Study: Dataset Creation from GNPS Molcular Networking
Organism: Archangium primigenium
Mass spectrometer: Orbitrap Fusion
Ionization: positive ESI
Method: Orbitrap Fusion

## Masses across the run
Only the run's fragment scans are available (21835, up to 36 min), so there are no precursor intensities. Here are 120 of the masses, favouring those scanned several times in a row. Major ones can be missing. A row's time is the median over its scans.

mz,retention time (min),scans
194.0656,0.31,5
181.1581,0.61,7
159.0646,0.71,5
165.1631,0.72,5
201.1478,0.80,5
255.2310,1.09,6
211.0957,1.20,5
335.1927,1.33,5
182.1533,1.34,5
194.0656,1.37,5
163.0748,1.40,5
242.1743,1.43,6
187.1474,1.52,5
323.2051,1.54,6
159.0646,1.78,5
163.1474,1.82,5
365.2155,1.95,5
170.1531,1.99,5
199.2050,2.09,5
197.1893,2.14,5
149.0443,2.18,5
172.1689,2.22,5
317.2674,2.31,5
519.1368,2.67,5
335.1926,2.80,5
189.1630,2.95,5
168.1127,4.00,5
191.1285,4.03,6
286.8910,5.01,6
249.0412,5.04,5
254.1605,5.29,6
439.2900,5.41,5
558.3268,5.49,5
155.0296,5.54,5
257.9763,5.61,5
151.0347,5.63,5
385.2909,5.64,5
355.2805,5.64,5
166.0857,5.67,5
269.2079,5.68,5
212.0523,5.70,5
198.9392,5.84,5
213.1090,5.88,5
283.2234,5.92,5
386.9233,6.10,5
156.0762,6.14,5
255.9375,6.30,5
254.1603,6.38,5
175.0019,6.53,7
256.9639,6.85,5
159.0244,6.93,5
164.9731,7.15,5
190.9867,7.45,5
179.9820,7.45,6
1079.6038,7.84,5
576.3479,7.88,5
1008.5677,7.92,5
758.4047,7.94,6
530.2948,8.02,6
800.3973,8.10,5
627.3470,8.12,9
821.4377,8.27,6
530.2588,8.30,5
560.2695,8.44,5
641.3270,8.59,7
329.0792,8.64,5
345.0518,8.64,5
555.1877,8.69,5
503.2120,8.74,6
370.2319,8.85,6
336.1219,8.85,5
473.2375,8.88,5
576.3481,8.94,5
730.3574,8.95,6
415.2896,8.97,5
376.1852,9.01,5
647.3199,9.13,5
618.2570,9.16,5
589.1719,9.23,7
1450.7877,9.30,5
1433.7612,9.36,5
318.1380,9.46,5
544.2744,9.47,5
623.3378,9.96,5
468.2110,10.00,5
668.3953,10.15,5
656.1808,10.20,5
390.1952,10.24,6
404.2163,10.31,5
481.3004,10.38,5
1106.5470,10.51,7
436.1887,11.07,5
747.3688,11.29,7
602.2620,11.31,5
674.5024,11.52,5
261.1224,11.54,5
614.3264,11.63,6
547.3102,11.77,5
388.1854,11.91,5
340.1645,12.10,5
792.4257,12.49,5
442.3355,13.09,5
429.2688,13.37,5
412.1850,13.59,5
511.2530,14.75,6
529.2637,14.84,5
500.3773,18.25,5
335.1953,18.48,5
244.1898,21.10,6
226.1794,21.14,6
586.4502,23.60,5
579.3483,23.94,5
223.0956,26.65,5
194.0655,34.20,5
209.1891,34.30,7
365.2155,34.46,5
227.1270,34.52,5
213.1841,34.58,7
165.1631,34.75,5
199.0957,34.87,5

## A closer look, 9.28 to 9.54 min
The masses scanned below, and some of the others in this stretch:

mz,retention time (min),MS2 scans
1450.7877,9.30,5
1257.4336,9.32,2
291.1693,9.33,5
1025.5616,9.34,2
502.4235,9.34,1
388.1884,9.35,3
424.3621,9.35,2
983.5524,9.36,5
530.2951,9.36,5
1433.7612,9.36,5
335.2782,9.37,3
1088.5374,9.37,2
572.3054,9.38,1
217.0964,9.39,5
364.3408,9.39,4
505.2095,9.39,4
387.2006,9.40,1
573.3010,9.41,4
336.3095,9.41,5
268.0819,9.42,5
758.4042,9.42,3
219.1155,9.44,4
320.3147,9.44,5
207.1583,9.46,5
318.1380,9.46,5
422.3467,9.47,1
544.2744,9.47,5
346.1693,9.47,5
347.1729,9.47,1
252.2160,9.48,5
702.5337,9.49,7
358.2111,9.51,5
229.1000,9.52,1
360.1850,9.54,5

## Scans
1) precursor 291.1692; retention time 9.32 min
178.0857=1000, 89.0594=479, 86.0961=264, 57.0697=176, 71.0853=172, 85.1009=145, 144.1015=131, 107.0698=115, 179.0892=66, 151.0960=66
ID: C16H23N2O3+; most likely C16H22N2O3 as [M+H]+. No structure assigned.
Fragment ions:
m/z 178.0857 C10H12NO2+
m/z 144.1015 C7H14NO2+
m/z 107.0698 C4H11O3+
m/z 86.0961 C5H12N+
m/z 85.1009 C6H13+
m/z 71.0853 C5H11+
m/z 57.0697 C4H9+

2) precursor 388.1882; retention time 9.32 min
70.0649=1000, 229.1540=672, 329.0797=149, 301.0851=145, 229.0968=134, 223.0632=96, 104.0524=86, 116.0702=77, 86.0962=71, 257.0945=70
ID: C17H30N3O5S+; most likely C17H29N3O5S as [M+H]+. No structure assigned.
Fragment ions:
m/z 301.0851 C12H17N2O5S+ (C5H13N lost)
m/z 257.0945 C11H17N2O3S+
m/z 229.1540 C11H21N2O3+
m/z 223.0632 C8H15O5S+
m/z 116.0702 C5H10NO2+
m/z 104.0524 C4H10NS+
m/z 86.0962 C5H12N+
m/z 70.0649 C4H8N+

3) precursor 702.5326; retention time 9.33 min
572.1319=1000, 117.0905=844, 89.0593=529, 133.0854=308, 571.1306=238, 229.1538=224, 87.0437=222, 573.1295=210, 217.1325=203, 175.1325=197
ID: C35H76NO12+; most likely C35H72O12 as [M+NH4]+. No structure assigned. Likely class: Organooxygen compounds.
Fragment ions:
m/z 175.1325 C9H19O3+
m/z 133.0854 C6H13O3+
m/z 117.0905 C6H13O2+
m/z 89.0593 C4H9O2+
m/z 87.0437 C4H7O2+

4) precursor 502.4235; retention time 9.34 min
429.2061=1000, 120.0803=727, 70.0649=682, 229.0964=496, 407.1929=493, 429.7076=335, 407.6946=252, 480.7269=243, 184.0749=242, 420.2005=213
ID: Ion formula C32H56NO3+; adduct and structure open. Some main peaks are unassigned, so the spectrum may be mixed.

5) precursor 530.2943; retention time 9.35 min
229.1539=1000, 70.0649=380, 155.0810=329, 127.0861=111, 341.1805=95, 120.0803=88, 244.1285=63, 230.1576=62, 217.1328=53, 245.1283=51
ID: Tentatively CCC(C)C(NC(=O)C1CCCN1C(=O)C(Cc1ccccc1)NC(=O)C1CCCN1C(=O)CN)C(=O)O or a related isomer (C27H39N5O6, [M+H]+).
Possible structures for C27H39N5O6 [M+H]+ (probability):
CCC(C)C(NC(=O)C1CCCN1C(=O)C(Cc1ccccc1)NC(=O)C1CCCN1C(=O)CN)C(=O)O: 0.30
CC(C)CC(NC(=O)C1CCCN1C(=O)C(Cc1ccccc1)NC(=O)C1CCCN1C(=O)CN)C(=O)O: 0.21
something else: 0.49
Fragment ions:
m/z 341.1805 C15H25N4O5+
m/z 245.1283 C14H17N2O2+
m/z 244.1285 C10H18N3O4+
m/z 229.1539 C11H21N2O3+
m/z 217.1328 C13H17N2O+
m/z 155.0810 C7H11N2O2+
m/z 127.0861 C6H11N2O+
m/z 120.0803 C8H10N+
m/z 70.0649 C4H8N+

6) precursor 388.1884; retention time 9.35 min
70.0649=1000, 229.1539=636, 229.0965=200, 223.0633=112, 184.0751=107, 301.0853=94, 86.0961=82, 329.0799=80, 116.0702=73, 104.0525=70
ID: C17H30N3O5S+; most likely C17H29N3O5S as [M+H]+. No structure assigned.
Fragment ions:
m/z 229.1539 C11H21N2O3+
m/z 223.0633 C8H15O5S+
m/z 116.0702 C5H10NO2+
m/z 104.0525 C4H10NS+
m/z 86.0961 C5H12N+
m/z 70.0649 C4H8N+

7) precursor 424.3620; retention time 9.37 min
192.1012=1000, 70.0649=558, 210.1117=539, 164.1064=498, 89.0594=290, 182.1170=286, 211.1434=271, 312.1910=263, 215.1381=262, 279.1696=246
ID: Tentative composition C22H50NO6+. This spectrum alone may not be enough to confirm it.
Fragment ions:
m/z 182.1170 C10H16NO2+
m/z 164.1064 C10H14NO+

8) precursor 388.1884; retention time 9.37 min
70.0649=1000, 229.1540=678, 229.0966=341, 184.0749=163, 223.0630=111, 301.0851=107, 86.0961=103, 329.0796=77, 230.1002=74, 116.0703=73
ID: C17H30N3O5S+; most likely C17H29N3O5S as [M+H]+. No structure assigned.
Fragment ions:
m/z 301.0851 C12H17N2O5S+ (C5H13N lost)
m/z 229.1540 C11H21N2O3+
m/z 223.0630 C8H15O5S+
m/z 116.0703 C5H10NO2+
m/z 86.0961 C5H12N+
m/z 70.0649 C4H8N+

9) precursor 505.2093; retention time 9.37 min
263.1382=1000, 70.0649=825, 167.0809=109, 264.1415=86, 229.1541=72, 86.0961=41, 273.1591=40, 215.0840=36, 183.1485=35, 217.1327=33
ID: Tentative composition C24H33N4O6S+.
Fragment ions:
m/z 273.1591 C16H21N2O2+
m/z 263.1382 C14H19N2O3+
m/z 229.1541 C11H21N2O3+
m/z 167.0809 C8H11N2O2+
m/z 86.0961 C5H12N+
m/z 70.0649 C4H8N+

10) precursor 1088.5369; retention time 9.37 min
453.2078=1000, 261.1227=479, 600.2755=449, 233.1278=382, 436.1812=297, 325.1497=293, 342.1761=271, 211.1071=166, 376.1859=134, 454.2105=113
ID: Tentative composition C53H74N11O14+.
Fragment ions:
m/z 342.1761 C14H24N5O5+
m/z 325.1497 C14H21N4O5+
m/z 261.1227 C14H17N2O3+
m/z 233.1278 C13H17N2O2+
m/z 211.1071 C10H15N2O3+

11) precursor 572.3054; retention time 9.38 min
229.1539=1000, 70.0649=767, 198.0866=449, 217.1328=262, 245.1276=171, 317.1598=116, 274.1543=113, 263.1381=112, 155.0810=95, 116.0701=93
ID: Tentative composition C29H42N5O7+.
Fragment ions:
m/z 317.1598 C16H21N4O3+
m/z 274.1543 C15H20N3O2+
m/z 263.1381 C14H19N2O3+
m/z 245.1276 C14H17N2O2+
m/z 229.1539 C11H21N2O3+
m/z 217.1328 C13H17N2O+
m/z 198.0866 C8H12N3O3+
m/z 155.0810 C7H11N2O2+
m/z 116.0701 C5H10NO2+
m/z 70.0649 C4H8N+

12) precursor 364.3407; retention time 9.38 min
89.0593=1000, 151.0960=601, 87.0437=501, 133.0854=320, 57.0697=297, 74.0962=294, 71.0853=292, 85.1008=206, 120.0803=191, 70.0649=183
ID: Tentative composition C20H46NO4+.
Fragment ions:
m/z 151.0960 C6H15O4+
m/z 87.0437 C4H7O2+
m/z 85.1008 C6H13+
m/z 71.0853 C5H11+
m/z 57.0697 C4H9+

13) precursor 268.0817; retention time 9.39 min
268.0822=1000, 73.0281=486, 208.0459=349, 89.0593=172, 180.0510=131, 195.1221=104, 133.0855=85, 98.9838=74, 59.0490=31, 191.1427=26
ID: Fragments with one fitting formula: 89.0593 C4H9O2+, 73.0281 C3H5O2+, 59.0490 C3H7O+. Commonly read as 89.0593 (polyethylene glycol unit), though other structures fit.

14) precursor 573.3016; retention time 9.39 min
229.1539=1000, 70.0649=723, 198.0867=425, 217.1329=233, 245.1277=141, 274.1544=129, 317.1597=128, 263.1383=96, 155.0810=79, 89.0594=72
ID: C28H41N6O7+; most likely C28H40N6O7 as [M+H]+. No structure assigned.
Fragment ions:
m/z 317.1597 C16H21N4O3+
m/z 274.1544 C15H20N3O2+
m/z 263.1383 C14H19N2O3+
m/z 245.1277 C14H17N2O2+
m/z 229.1539 C11H21N2O3+
m/z 217.1329 C13H17N2O+
m/z 198.0867 C8H12N3O3+
m/z 155.0810 C7H11N2O2+
m/z 70.0649 C4H8N+

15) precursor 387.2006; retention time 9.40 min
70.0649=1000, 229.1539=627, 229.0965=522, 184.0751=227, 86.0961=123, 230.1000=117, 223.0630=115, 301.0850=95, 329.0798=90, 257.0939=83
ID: Fragments with one fitting formula: 86.0961 C5H12N+, 70.0649 C4H8N+. Commonly read as 70.0649 (proline immonium), though other structures fit.

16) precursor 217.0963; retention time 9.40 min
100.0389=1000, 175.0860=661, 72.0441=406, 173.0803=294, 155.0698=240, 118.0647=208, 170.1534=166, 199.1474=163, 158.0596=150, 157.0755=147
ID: Tentatively N-Acetyl-beta-oxotryptamine, CC(=O)NCC(=O)c1c[nH]c2ccccc12 or a related isomer (C12H12N2O2, [M+H]+).
Possible structures for C12H12N2O2 [M+H]+ (probability):
N-Acetyl-beta-oxotryptamine, CC(=O)NCC(=O)c1c[nH]c2ccccc12: 0.37
N-[(1S)-1-(1H-indol-3-yl)-2-oxoethyl]acetamide, CC(=O)NC(C=O)c1c[nH]c2ccccc12: 0.03
something else: 0.60
Fragment ions:
m/z 175.0860 C10H11N2O+ (C2H2O lost)
m/z 158.0596 C10H8NO+ (C2H5NO lost)
m/z 157.0755 C10H9N2+ (C2H4O2 lost)
m/z 118.0647 C8H8N+ (C4H5NO2 lost)
m/z 100.0389 C4H6NO2+
m/z 72.0441 C3H6NO+

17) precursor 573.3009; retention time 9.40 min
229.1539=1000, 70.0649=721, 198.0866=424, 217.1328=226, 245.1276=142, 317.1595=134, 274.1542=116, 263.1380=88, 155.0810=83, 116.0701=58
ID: C28H41N6O7+; most likely C28H40N6O7 as [M+H]+. No structure assigned.
Fragment ions:
m/z 317.1595 C16H21N4O3+
m/z 274.1542 C15H20N3O2+
m/z 263.1380 C14H19N2O3+
m/z 245.1276 C14H17N2O2+
m/z 229.1539 C11H21N2O3+
m/z 217.1328 C13H17N2O+
m/z 198.0866 C8H12N3O3+
m/z 155.0810 C7H11N2O2+
m/z 116.0701 C5H10NO2+
m/z 70.0649 C4H8N+

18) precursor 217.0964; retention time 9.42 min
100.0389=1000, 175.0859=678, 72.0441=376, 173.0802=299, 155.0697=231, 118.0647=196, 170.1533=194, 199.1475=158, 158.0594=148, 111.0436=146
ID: Ion formula C12H13N2O2+; adduct and structure open.
Fragment ions:
m/z 175.0859 C10H11N2O+ (C2H2O lost)
m/z 158.0594 C10H8NO+ (C2H5NO lost)
m/z 118.0647 C8H8N+ (C4H5NO2 lost)
m/z 111.0436 C6H7O2+
m/z 100.0389 C4H6NO2+
m/z 72.0441 C3H6NO+

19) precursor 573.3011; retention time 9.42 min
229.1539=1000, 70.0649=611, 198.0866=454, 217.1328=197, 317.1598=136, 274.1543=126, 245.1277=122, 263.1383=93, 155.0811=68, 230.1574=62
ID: C28H41N6O7+; most likely C28H40N6O7 as [M+H]+. No structure assigned.
Fragment ions:
m/z 317.1598 C16H21N4O3+
m/z 274.1543 C15H20N3O2+
m/z 263.1383 C14H19N2O3+
m/z 245.1277 C14H17N2O2+
m/z 229.1539 C11H21N2O3+
m/z 217.1328 C13H17N2O+
m/z 198.0866 C8H12N3O3+
m/z 155.0811 C7H11N2O2+
m/z 70.0649 C4H8N+

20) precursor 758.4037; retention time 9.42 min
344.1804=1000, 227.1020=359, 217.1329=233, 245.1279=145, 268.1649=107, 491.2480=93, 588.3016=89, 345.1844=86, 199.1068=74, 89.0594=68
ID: C37H56N7O10+; most likely C37H55N7O10 as [M+H]+. No structure assigned.
Possible structures for C37H55N7O10 [M+H]+ (probability):
CC(NC(=O)C(N)C(C)C)C(=O)N1CCCC1C(=O)NC(Cc1ccccc1)C(=O)N1CCCC1C(=O)NC(CCC(=O)O)C(=O)NC(C(=O)O)C(C)C (in silico): 0.22
something else: 0.78
Fragment ions:
m/z 588.3016 C29H42N5O8+
m/z 491.2480 C24H35N4O7+
m/z 344.1804 C15H26N3O6+
m/z 268.1649 C13H22N3O3+
m/z 245.1279 C14H17N2O2+
m/z 227.1020 C10H15N2O4+
m/z 217.1329 C13H17N2O+
m/z 199.1068 C9H15N2O3+

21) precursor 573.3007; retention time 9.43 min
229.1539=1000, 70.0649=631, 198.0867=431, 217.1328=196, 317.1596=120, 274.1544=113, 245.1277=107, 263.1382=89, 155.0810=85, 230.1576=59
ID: C28H41N6O7+; most likely C28H40N6O7 as [M+H]+. No structure assigned.
Fragment ions:
m/z 317.1596 C16H21N4O3+
m/z 274.1544 C15H20N3O2+
m/z 263.1382 C14H19N2O3+
m/z 245.1277 C14H17N2O2+
m/z 229.1539 C11H21N2O3+
m/z 217.1328 C13H17N2O+
m/z 198.0867 C8H12N3O3+
m/z 155.0810 C7H11N2O2+
m/z 70.0649 C4H8N+

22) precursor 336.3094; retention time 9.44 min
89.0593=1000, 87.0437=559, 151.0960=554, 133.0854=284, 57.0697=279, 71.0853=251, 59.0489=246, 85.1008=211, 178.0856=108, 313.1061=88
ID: [M+NH4]+ of C18H38O4; probably Triethylene Glycol Monododecyl Ether, CCCCCCCCCCCCOCCOCCOCCO or a near isomer.
Possible structures for C18H38O4 [M+NH4]+ (probability):
Triethylene Glycol Monododecyl Ether, CCCCCCCCCCCCOCCOCCOCCO: 0.50
something else: 0.50
Fragment ions:
m/z 151.0960 C6H15O4+
m/z 87.0437 C4H7O2+
m/z 85.1008 C6H13+
m/z 71.0853 C5H11+
m/z 59.0489 C3H7O+
m/z 57.0697 C4H9+

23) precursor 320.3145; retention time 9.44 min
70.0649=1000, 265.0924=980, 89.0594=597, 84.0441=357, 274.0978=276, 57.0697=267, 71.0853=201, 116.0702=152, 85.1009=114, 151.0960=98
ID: Tentative composition C18H42NO3+. This spectrum alone may not be enough to confirm it.
Fragment ions:
m/z 85.1009 C6H13+
m/z 71.0853 C5H11+
m/z 57.0697 C4H9+

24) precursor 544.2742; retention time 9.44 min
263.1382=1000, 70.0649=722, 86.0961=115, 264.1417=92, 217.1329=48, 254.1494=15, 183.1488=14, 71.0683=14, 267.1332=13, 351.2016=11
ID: Ion formula C27H38N5O7+; adduct and structure open.
Fragment ions:
m/z 263.1382 C14H19N2O3+
m/z 217.1329 C13H17N2O+
m/z 86.0961 C5H12N+
m/z 70.0649 C4H8N+

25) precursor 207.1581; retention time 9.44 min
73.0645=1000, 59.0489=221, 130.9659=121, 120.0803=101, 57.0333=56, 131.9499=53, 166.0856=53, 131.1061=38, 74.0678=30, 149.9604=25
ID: Formula candidates: C10H23O4+ 0.29. Fragments with one fitting formula: 120.0803 C8H10N+, 73.0645 C4H9O+, 59.0489 C3H7O+.

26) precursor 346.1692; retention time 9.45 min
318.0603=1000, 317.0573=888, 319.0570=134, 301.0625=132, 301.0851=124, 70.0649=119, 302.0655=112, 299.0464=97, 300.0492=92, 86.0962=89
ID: Fragments with one fitting formula: 86.0962 C5H12N+, 70.0649 C4H8N+.

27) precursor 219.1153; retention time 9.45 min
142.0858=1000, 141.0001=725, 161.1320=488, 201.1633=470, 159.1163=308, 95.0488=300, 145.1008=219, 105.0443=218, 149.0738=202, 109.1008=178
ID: Tentative composition C9H19N2O2S+. This spectrum alone may not be enough to confirm it.
Possible structures for C9H18N2O2S [M+H]+ (probability):
N-[3-oxo-3-(2-sulfanylethylamino)propyl]butanamide, CCCC(=O)NCCC(=O)NCCS: 0.42
something else: 0.58
Fragment ions:
m/z 149.0738 C5H13N2OS+ (C4H6O lost)
m/z 142.0858 C7H12NO2+ (C2H7NS lost)
m/z 109.1008 C8H13+
m/z 105.0443 C6H5N2+
m/z 95.0488 C6H7O+

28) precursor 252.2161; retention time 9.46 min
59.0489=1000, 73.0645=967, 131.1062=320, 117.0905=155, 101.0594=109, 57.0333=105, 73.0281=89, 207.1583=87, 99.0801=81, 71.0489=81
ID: C12H30NO4+; most likely C12H26O4 as [M+NH4]+. No structure assigned.
Fragment ions:
m/z 207.1583 C10H23O4+ (C2H7N lost)
m/z 131.1062 C7H15O2+
m/z 117.0905 C6H13O2+
m/z 101.0594 C5H9O2+
m/z 99.0801 C6H11O+
m/z 73.0645 C4H9O+
m/z 73.0281 C3H5O2+
m/z 71.0489 C4H7O+
m/z 59.0489 C3H7O+
m/z 57.0333 C3H5O+

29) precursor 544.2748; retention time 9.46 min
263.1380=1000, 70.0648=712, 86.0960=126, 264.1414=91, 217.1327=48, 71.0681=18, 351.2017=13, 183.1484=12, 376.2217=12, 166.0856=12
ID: Ion formula C27H38N5O7+; adduct and structure open.
Fragment ions:
m/z 263.1380 C14H19N2O3+
m/z 217.1327 C13H17N2O+
m/z 86.0960 C5H12N+
m/z 70.0648 C4H8N+

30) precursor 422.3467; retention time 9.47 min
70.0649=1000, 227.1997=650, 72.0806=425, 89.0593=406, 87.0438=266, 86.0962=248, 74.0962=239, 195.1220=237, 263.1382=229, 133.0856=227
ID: Formula candidates: C22H48NO6+ 0.30. Fragments with one fitting formula: 133.0856 C6H13O3+, 89.0593 C4H9O2+, 87.0438 C4H7O2+, 86.0962 C5H12N+, 74.0962 C4H12N+, 72.0806 C4H10N+, 70.0649 C4H8N+. Commonly read as 133.0856 (polyethylene glycol unit), 89.0593 (polyethylene glycol unit), 70.0649 (proline immonium), though other structures fit.

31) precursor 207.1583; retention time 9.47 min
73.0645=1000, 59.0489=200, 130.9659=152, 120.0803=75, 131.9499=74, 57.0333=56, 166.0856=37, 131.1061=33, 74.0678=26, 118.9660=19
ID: C10H23O4+; most likely C10H22O4 as [M+H]+. No structure assigned. Likely class: Organooxygen compounds.
Possible structures for C10H22O4 [M+H]+ (probability):
COCC(C)OCC(C)OCC(C)O: 0.37
2-[2-(2-methoxypropoxy)propoxy]propan-1-ol, COC(C)COC(C)COC(C)CO: 0.07
1-[2-(2-methoxypropoxy)propoxy]propan-2-ol, COC(C)COC(C)COCC(C)O: 0.05
something else: 0.51
Fragment ions:
m/z 73.0645 C4H9O+
m/z 59.0489 C3H7O+
m/z 57.0333 C3H5O+

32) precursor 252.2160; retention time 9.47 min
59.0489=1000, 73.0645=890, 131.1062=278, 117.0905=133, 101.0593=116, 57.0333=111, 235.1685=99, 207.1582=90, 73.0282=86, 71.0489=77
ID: C12H30NO4+; most likely C12H26O4 as [M+NH4]+. No structure assigned. Likely class: Organooxygen compounds.
Fragment ions:
m/z 207.1582 C10H23O4+ (C2H7N lost)
m/z 131.1062 C7H15O2+
m/z 117.0905 C6H13O2+
m/z 101.0593 C5H9O2+
m/z 73.0645 C4H9O+
m/z 73.0282 C3H5O2+
m/z 71.0489 C4H7O+
m/z 59.0489 C3H7O+
m/z 57.0333 C3H5O+

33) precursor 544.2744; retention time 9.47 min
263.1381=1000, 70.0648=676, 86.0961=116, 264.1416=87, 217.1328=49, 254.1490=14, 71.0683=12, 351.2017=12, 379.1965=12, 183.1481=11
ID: Ion formula C27H38N5O7+; adduct and structure open.
Fragment ions:
m/z 263.1381 C14H19N2O3+
m/z 217.1328 C13H17N2O+
m/z 86.0961 C5H12N+
m/z 70.0648 C4H8N+

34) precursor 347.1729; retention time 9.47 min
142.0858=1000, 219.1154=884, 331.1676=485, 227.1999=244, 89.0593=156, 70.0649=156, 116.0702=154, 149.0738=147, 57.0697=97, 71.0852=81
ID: Fragments with one fitting formula: 142.0858 C7H12NO2+, 116.0702 C5H10NO2+, 89.0593 C4H9O2+, 71.0852 C5H11+, 70.0649 C4H8N+, 57.0697 C4H9+. Commonly read as 89.0593 (polyethylene glycol unit), 70.0649 (proline immonium), though other structures fit.

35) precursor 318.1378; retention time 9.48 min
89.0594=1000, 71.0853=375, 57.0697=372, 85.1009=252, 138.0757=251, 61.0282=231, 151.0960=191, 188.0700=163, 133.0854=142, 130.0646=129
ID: Formula candidates: C10H24NO10+ 0.50. Mass differences fit C6H12O6 to 138.0757. Fragments with one fitting formula: 151.0960 C6H15O4+, 133.0854 C6H13O3+, 130.0646 C9H8N+, 89.0594 C4H9O2+, 85.1009 C6H13+, 71.0853 C5H11+, 61.0282 C2H5O2+, 57.0697 C4H9+. Commonly read as 89.0594 (polyethylene glycol unit), though other structures fit.

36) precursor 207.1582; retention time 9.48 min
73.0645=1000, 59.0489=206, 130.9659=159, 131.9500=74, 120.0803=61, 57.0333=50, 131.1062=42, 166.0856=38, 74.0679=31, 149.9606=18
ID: C10H23O4+; most likely C10H22O4 as [M+H]+. No structure assigned.
Possible structures for C10H22O4 [M+H]+ (probability):
COCC(C)OCC(C)OCC(C)O: 0.37
2-[2-(2-methoxypropoxy)propoxy]propan-1-ol, COC(C)COC(C)COC(C)CO: 0.07
1-[2-(2-methoxypropoxy)propoxy]propan-2-ol, COC(C)COC(C)COCC(C)O: 0.05
something else: 0.51
Fragment ions:
m/z 131.1062 C7H15O2+ (C3H8O2 lost)
m/z 73.0645 C4H9O+
m/z 59.0489 C3H7O+
m/z 57.0333 C3H5O+

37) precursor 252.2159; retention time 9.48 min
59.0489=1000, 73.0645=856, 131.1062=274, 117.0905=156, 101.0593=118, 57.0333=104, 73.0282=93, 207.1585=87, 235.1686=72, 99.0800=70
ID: C12H30NO4+; most likely C12H26O4 as [M+NH4]+. No structure assigned. Likely class: Organooxygen compounds.
Fragment ions:
m/z 207.1585 C10H23O4+ (C2H7N lost)
m/z 131.1062 C7H15O2+
m/z 117.0905 C6H13O2+
m/z 101.0593 C5H9O2+
m/z 99.0800 C6H11O+
m/z 73.0645 C4H9O+
m/z 73.0282 C3H5O2+
m/z 59.0489 C3H7O+
m/z 57.0333 C3H5O+

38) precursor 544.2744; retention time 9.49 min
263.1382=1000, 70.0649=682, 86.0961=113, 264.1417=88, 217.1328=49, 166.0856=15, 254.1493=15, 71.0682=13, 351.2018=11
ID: Ion formula C27H38N5O7+; adduct and structure open. Likely class: Polypeptides.
Fragment ions:
m/z 263.1382 C14H19N2O3+
m/z 217.1328 C13H17N2O+
m/z 86.0961 C5H12N+
m/z 70.0649 C4H8N+

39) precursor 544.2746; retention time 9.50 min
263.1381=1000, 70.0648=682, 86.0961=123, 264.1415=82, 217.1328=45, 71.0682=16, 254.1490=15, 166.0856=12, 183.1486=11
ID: Ion formula C27H38N5O7+; adduct and structure open. Likely class: Polypeptides.
Fragment ions:
m/z 263.1381 C14H19N2O3+
m/z 217.1328 C13H17N2O+
m/z 86.0961 C5H12N+
m/z 70.0648 C4H8N+

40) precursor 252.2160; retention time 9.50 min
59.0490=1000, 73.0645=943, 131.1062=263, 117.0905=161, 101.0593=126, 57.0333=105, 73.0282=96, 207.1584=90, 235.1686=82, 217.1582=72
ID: C12H30NO4+; most likely C12H26O4 as [M+NH4]+. No structure assigned.
Fragment ions:
m/z 207.1584 C10H23O4+ (C2H7N lost)
m/z 131.1062 C7H15O2+
m/z 117.0905 C6H13O2+
m/z 101.0593 C5H9O2+
m/z 73.0645 C4H9O+
m/z 73.0282 C3H5O2+
m/z 59.0490 C3H7O+
m/z 57.0333 C3H5O+

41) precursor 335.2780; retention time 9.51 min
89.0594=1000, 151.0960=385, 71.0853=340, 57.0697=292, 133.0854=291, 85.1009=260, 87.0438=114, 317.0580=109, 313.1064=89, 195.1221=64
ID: Tentatively 2-[2-[2-(2-decoxyethoxy)ethoxy]ethoxy]ethanol, CCCCCCCCCCOCCOCCOCCOCCO or a related isomer (C18H38O5, [M+H]+).
Fragment ions:
m/z 195.1221 C8H19O5+
m/z 151.0960 C6H15O4+
m/z 87.0438 C4H7O2+
m/z 85.1009 C6H13+
m/z 71.0853 C5H11+
m/z 57.0697 C4H9+

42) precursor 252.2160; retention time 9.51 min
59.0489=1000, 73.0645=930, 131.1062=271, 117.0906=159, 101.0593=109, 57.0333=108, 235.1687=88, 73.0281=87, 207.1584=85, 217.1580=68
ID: C12H30NO4+; most likely C12H26O4 as [M+NH4]+. No structure assigned. Likely class: Organooxygen compounds.
Fragment ions:
m/z 207.1584 C10H23O4+ (C2H7N lost)
m/z 131.1062 C7H15O2+
m/z 117.0906 C6H13O2+
m/z 101.0593 C5H9O2+
m/z 73.0645 C4H9O+
m/z 73.0281 C3H5O2+
m/z 59.0489 C3H7O+
m/z 57.0333 C3H5O+

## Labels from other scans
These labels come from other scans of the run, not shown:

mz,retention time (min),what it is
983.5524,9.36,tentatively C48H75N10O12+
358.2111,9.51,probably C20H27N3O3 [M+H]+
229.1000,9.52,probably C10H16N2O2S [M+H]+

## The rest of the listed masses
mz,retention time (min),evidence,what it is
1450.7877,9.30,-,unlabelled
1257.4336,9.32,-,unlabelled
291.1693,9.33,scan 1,probably C16H22N2O3 [M+H]+
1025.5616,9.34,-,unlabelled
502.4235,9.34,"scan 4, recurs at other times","probably C32H56NO3+ (the spectrum may be mixed) (perhaps background, or a peak's tail)"
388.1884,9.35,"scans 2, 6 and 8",probably C17H29N3O5S [M+H]+
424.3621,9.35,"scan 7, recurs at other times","tentatively C22H50NO6+ (perhaps background, or a peak's tail)"
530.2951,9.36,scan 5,"tentatively CCC(C)C(NC(=O)C1CCCN1C(=O)C(Cc1ccccc1)NC(=O)C1CCCN1C(=O)CN)C(=O)O or an isomer, C27H39N5O6 [M+H]+"
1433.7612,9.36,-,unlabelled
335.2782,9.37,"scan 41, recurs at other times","tentatively 2-[2-[2-(2-decoxyethoxy)ethoxy]ethoxy]ethanol or an isomer, C18H38O5 [M+H]+, usually a lab contaminant (perhaps background, or a peak's tail)"
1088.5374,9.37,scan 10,tentatively C53H74N11O14+
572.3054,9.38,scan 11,tentatively C29H42N5O7+
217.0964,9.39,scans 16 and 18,"tentatively N-Acetyl-beta-oxotryptamine or an isomer, C12H12N2O2 [M+H]+"
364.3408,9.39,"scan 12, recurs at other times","tentatively C20H46NO4+ (perhaps background, or a peak's tail)"
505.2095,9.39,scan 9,tentatively C24H33N4O6S+
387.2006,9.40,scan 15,unlabelled
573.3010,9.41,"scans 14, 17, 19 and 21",probably C28H40N6O7 [M+H]+
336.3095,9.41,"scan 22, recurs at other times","likely Triethylene Glycol Monododecyl Ether or an isomer, C18H38O4 [M+NH4]+, usually a lab contaminant (perhaps background, or a peak's tail)"
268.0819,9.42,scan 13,unlabelled
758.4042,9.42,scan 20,probably C37H55N7O10 [M+H]+
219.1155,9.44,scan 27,tentatively C9H19N2O2S+
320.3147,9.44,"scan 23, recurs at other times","tentatively C18H42NO3+ (perhaps background, or a peak's tail)"
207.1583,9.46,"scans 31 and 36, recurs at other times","probably C10H22O4 [M+H]+ (perhaps background, or a peak's tail)"
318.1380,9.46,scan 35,unlabelled
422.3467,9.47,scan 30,unlabelled
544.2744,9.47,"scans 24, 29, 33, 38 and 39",C27H38N5O7+
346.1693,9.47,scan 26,unlabelled
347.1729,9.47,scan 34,unlabelled
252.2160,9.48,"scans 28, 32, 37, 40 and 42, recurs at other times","probably C12H26O4 [M+NH4]+ (perhaps background, or a peak's tail)"
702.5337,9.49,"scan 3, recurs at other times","probably C35H72O12 [M+NH4]+ (perhaps background, or a peak's tail)"
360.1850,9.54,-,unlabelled